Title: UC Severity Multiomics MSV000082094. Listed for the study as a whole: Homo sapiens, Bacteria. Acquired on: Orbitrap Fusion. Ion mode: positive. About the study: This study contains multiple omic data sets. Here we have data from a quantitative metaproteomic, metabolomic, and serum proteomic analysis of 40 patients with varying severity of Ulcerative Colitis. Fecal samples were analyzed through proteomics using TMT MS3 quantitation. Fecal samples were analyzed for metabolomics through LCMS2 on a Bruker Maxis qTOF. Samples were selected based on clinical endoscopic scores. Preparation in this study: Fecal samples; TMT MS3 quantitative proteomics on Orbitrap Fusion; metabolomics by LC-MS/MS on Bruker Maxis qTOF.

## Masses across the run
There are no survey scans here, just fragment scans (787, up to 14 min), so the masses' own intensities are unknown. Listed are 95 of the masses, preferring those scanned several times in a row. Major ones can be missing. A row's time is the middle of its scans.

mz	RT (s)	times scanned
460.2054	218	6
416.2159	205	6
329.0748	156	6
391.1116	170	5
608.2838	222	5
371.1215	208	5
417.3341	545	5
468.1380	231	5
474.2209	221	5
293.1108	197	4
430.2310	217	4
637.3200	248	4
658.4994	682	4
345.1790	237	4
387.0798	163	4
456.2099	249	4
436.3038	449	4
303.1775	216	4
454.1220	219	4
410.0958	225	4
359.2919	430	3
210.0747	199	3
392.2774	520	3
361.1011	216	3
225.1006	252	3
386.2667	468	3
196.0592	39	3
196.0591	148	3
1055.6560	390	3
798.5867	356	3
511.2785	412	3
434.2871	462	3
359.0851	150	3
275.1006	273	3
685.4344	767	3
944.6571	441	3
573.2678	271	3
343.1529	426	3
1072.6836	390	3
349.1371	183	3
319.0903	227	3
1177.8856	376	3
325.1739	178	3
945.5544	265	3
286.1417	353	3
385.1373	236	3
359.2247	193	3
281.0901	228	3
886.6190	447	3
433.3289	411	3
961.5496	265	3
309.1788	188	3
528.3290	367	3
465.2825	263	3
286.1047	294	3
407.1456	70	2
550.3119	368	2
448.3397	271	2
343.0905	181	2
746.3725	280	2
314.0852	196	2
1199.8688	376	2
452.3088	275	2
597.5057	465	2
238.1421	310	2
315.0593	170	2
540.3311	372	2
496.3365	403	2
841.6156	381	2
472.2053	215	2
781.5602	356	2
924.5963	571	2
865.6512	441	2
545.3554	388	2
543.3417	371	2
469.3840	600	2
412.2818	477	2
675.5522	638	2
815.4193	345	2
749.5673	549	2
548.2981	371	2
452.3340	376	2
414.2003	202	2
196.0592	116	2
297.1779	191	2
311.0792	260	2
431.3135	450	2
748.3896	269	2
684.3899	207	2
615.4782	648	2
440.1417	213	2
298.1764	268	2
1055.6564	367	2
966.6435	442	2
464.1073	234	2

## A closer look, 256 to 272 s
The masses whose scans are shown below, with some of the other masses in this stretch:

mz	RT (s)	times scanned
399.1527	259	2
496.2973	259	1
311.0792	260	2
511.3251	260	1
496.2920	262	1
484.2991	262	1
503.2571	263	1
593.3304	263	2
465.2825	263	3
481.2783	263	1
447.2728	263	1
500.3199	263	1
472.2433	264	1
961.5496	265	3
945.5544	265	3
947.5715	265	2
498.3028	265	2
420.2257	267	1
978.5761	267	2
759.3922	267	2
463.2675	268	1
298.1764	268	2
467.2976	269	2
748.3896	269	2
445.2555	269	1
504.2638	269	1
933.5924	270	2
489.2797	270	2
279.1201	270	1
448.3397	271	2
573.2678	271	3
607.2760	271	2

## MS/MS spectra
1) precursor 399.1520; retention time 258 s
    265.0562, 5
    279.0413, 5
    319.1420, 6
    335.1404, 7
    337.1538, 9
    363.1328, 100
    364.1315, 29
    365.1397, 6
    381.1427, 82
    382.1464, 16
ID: Likely formula C21H22N2O6 ([M+H]+, ion C21H23N2O6+). (p = 0.77).
Annotated peaks:
319.1420 = C20H19N2O2+ loss of CH4O4
337.1538 = C20H21N2O3+ loss of CH2O3
363.1328 = C21H19N2O4+ loss of 2 H2O
381.1427 = C21H21N2O5+ loss of H2O

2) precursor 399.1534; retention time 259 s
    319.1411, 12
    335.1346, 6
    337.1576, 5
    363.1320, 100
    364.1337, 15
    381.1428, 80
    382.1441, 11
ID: Likely formula C21H22N2O6 ([M+H]+, ion C21H23N2O6+). (p = 0.77).
Annotated peaks:
319.1411 = C17H21NO5+•
363.1320 = C21H19N2O4+ loss of 2 H2O
381.1428 = C21H21N2O5+ loss of H2O

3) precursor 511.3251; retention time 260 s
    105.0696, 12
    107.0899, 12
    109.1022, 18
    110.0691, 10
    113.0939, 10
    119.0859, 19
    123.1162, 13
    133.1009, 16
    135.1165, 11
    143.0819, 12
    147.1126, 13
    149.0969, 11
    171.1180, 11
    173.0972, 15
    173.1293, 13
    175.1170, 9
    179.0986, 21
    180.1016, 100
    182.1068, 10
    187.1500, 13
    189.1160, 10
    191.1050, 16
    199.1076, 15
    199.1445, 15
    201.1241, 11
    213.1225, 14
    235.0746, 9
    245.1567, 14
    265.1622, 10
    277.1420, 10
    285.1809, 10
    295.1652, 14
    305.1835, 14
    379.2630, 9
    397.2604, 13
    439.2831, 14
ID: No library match. No formula scored well. By mass alone: 147.1126 C6H15N2O2+, 135.1165 C10H15+, 133.1009 C10H13+, 123.1162 C9H15+, 105.0696 C8H9+.

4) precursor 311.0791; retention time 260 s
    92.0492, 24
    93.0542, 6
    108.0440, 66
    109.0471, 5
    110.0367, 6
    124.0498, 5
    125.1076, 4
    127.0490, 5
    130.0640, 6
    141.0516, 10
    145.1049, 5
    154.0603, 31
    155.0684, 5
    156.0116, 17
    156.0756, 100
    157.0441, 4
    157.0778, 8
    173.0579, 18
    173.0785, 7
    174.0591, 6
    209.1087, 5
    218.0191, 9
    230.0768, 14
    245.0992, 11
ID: [M+H]+ of C12H14N4O4S, probably Sulfadimethoxine, COc1cc(NS(=O)(=O)c2ccc(N)cc2)nc(OC)n1. (p = 0.74). Likely class: Benzene and substituted derivatives.
Annotated peaks:
92.0492 = C6H6N+ from *c1ccc(N)cc1
108.0440 = C6H6NO+
124.0498 = C5H6N3O+
127.0490 = C5H7N2O2+
130.0640 = C9H8N+
154.0603 = C6H8N3O2+ from *Nc1cc(OC)nc(OC)n1
156.0116 = C6H6NO2S+ from *S(=O)(=O)c1ccc(N)cc1
156.0756 = C6H10N3O2+ from *Nc1cc(OC)nc(OC)n1
173.0579 = C9H7N3O+•
Possible structures for C12H14N4O4S [M+H]+ (probability):
Sulfadimethoxine, COc1cc(NS(=O)(=O)c2ccc(N)cc2)nc(OC)n1 0.74
Sulfadoxine, COc1ncnc(NS(=O)(=O)c2ccc(N)cc2)c1OC 0.08
sulphamoprine, COc1cc(OC)nc(NS(=O)(=O)c2ccc(N)cc2)n1 0.07
other 0.11

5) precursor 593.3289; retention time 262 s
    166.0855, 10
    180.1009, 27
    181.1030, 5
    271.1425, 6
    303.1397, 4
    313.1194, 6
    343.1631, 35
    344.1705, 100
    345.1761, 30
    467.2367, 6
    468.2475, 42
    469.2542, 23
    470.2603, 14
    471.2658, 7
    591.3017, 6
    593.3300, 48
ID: Likely formula C33H44N4O6 ([M+H]+, ion C33H45N4O6+).

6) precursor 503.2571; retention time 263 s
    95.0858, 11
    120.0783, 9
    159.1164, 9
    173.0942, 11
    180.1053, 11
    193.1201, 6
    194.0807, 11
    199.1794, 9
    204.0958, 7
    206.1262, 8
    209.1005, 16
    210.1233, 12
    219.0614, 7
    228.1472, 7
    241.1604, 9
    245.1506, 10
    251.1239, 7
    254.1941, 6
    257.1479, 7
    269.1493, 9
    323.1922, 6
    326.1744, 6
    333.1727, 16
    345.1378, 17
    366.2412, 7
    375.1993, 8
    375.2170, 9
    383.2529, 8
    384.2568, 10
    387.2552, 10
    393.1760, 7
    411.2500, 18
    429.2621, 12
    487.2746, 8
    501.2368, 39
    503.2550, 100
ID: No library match. No formula scored well. By mass alone: 159.1164 C12H15+, 95.0858 C7H11+.

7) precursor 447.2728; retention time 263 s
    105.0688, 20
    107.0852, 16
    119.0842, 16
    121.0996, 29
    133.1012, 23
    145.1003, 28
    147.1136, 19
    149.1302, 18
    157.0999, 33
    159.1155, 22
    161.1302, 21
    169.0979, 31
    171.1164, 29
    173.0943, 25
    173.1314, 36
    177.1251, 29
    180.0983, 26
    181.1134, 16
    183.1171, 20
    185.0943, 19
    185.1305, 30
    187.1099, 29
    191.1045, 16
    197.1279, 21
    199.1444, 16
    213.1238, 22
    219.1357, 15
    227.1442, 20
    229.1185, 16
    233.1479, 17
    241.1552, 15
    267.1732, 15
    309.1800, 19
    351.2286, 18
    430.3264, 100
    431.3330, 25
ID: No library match. No formula scored well. By mass alone: 173.1314 C13H17+, 171.1164 C13H15+, 145.1003 C11H13+, 133.1012 C10H13+, 107.0852 C8H11+.

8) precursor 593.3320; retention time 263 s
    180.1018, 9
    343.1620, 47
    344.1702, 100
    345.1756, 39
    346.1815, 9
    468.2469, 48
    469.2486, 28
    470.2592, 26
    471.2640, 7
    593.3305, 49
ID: Likely formula C33H44N4O6 ([M+H]+, ion C33H45N4O6+).

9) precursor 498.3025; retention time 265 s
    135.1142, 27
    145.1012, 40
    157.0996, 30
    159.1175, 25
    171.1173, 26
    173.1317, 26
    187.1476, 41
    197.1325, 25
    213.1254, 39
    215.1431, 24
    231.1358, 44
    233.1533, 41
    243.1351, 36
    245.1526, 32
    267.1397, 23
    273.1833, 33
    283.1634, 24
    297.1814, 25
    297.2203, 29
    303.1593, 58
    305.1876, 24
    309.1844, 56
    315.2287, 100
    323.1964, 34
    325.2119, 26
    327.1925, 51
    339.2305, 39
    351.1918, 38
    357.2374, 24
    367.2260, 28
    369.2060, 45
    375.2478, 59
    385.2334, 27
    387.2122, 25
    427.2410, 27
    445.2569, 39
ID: The ion is C26H44NO8+. A better scan would help confirm this.

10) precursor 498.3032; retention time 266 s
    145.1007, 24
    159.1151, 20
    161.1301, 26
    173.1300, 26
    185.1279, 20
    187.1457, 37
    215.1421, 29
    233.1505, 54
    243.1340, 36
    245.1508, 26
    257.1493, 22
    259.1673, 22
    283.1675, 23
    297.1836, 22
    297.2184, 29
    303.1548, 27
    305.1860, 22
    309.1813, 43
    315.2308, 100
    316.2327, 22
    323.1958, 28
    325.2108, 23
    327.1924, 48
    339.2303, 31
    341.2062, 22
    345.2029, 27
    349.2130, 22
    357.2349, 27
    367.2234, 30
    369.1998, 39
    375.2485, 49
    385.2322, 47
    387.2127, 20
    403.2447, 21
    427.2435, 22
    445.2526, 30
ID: The ion is C26H44NO8+. A better scan would help confirm this. Much of the strong signal is not assigned to this ion.

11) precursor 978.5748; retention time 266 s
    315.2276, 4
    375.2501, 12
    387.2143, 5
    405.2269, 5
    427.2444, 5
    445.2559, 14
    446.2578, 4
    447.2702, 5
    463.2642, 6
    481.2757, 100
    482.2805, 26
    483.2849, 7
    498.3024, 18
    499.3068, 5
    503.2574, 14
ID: Ion formula probably C52H84NO16+. Another ion of the same compound would help confirm this. (p = 0.67).
Annotated peaks:
387.2143 = C23H31O5+
405.2269 = C23H33O6+
445.2559 = C26H37O6+
481.2757 = C36H35N+•
503.2574 = C35H35O3+

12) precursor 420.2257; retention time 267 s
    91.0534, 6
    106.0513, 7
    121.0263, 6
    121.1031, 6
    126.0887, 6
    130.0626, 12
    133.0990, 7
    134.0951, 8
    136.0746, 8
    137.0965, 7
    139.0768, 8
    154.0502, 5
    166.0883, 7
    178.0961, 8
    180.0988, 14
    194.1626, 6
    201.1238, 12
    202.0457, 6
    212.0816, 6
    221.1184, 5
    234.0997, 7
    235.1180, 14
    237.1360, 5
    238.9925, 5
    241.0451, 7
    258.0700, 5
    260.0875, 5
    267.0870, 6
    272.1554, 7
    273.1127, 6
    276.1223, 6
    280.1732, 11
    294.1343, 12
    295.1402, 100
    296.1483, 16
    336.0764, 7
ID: Ion formula probably C25H30N3O3+. A better scan would help confirm this. Much of the strong signal is not assigned to this ion.

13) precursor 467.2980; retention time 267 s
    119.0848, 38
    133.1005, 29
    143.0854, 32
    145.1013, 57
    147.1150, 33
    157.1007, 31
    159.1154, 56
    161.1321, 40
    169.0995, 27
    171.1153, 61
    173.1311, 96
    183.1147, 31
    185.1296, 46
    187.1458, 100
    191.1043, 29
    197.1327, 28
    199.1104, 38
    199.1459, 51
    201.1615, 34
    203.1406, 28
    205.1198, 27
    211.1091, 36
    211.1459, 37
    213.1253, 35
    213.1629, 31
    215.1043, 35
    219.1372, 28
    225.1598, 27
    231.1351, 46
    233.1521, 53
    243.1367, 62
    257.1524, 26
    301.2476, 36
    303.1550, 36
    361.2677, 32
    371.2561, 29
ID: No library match. No formula scored well. By mass alone: 161.1321 C12H17+, 157.1007 C12H13+, 145.1013 C11H13+, 143.0854 C11H11+, 133.1005 C10H13+, 119.0848 C9H11+.

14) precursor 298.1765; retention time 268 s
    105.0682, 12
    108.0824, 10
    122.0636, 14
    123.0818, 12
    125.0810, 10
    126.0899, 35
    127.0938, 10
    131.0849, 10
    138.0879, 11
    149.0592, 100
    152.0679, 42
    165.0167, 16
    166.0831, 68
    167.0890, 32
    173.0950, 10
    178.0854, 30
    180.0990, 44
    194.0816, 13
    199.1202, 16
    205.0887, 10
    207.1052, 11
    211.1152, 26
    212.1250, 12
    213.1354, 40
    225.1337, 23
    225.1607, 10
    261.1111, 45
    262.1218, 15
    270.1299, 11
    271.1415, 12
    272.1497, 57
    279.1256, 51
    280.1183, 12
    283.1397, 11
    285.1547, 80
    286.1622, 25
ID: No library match. No formula scored well. By mass alone: 131.0849 C10H11+.

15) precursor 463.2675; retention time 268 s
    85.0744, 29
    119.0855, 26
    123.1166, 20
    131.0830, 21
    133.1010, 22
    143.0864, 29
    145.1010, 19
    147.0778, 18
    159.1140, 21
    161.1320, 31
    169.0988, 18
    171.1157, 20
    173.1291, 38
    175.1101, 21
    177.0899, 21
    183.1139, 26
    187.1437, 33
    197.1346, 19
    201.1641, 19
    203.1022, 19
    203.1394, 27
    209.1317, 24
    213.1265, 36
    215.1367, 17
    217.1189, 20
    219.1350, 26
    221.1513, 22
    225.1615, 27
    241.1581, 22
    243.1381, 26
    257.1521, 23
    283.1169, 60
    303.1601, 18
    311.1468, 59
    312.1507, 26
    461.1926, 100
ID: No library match. No formula scored well. By mass alone: 171.1157 C13H15+, 161.1320 C12H17+, 145.1010 C11H13+, 133.1010 C10H13+, 123.1166 C9H15+, 119.0855 C9H11+.

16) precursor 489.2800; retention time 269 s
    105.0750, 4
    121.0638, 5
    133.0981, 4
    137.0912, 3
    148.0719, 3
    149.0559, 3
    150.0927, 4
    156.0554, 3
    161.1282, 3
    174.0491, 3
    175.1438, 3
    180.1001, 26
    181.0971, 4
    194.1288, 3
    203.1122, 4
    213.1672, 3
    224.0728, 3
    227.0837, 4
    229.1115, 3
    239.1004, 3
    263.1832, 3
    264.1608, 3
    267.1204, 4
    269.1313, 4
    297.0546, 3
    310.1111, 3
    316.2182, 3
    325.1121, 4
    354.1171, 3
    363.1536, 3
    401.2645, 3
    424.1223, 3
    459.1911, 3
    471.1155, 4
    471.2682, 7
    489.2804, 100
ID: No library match. No formula scored well. By mass alone: 161.1282 C7H17N2O2+, 156.0554 C9H6N3+.

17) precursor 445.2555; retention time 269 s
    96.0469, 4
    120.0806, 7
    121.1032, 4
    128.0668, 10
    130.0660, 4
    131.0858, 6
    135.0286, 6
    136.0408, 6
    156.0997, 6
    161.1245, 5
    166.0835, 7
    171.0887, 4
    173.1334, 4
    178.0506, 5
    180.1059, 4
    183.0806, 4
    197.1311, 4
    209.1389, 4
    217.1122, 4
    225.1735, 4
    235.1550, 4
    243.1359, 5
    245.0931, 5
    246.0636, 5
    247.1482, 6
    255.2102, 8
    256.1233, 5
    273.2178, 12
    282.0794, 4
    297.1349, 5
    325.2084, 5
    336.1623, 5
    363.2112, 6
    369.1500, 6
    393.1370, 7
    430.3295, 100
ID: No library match. No formula scored well. By mass alone: 131.0858 C10H11+, 120.0806 C8H10N+.

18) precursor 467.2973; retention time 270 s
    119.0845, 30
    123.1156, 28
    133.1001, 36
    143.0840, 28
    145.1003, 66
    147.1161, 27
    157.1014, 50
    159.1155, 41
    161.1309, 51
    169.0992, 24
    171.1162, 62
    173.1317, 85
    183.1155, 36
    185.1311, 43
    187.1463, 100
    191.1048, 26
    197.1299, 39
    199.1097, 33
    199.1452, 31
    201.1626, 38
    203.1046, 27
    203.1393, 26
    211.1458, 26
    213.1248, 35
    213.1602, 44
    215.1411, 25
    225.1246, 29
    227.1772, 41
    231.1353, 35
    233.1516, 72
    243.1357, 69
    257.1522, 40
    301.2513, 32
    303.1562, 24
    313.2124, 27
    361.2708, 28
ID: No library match. No formula scored well. By mass alone: 173.1317 C13H17+, 171.1162 C13H15+, 157.1014 C12H13+, 147.1161 C11H15+, 145.1003 C11H13+, 133.1001 C10H13+.

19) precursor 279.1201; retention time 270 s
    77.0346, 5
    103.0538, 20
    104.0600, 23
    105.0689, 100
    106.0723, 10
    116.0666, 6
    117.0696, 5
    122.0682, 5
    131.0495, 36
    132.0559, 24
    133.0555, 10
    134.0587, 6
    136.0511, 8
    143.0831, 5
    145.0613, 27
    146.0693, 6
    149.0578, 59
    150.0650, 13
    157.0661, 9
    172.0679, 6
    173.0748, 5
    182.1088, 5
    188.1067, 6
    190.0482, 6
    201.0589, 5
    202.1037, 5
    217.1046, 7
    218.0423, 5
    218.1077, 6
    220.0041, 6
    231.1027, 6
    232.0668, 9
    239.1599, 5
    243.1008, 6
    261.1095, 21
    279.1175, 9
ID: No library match. No formula scored well. By mass alone: 117.0696 C9H9+, 105.0689 C8H9+, 103.0538 C8H7+.

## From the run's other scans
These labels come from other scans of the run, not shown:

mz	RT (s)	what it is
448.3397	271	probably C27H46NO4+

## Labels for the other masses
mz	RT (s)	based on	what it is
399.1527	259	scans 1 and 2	probably C21H22N2O6 [M+H]+
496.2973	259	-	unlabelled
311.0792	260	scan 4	likely Sulfadimethoxine, C12H14N4O4S [M+H]+, often an added standard
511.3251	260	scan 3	unlabelled
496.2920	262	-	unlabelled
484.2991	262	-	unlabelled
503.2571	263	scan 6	unlabelled
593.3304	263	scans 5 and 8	probably C33H44N4O6 [M+H]+
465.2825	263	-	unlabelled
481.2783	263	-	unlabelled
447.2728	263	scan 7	unlabelled
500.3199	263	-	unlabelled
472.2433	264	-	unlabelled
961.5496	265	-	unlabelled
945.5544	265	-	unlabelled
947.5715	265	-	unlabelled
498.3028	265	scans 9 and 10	probably C26H44NO8+
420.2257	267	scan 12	tentatively C25H30N3O3+ (the spectrum may be mixed)
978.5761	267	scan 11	tentatively C52H84NO16+
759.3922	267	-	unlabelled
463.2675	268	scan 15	unlabelled
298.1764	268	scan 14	unlabelled
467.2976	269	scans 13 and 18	unlabelled
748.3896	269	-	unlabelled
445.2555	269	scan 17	unlabelled
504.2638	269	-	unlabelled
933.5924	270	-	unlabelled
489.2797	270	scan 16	unlabelled
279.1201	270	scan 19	unlabelled
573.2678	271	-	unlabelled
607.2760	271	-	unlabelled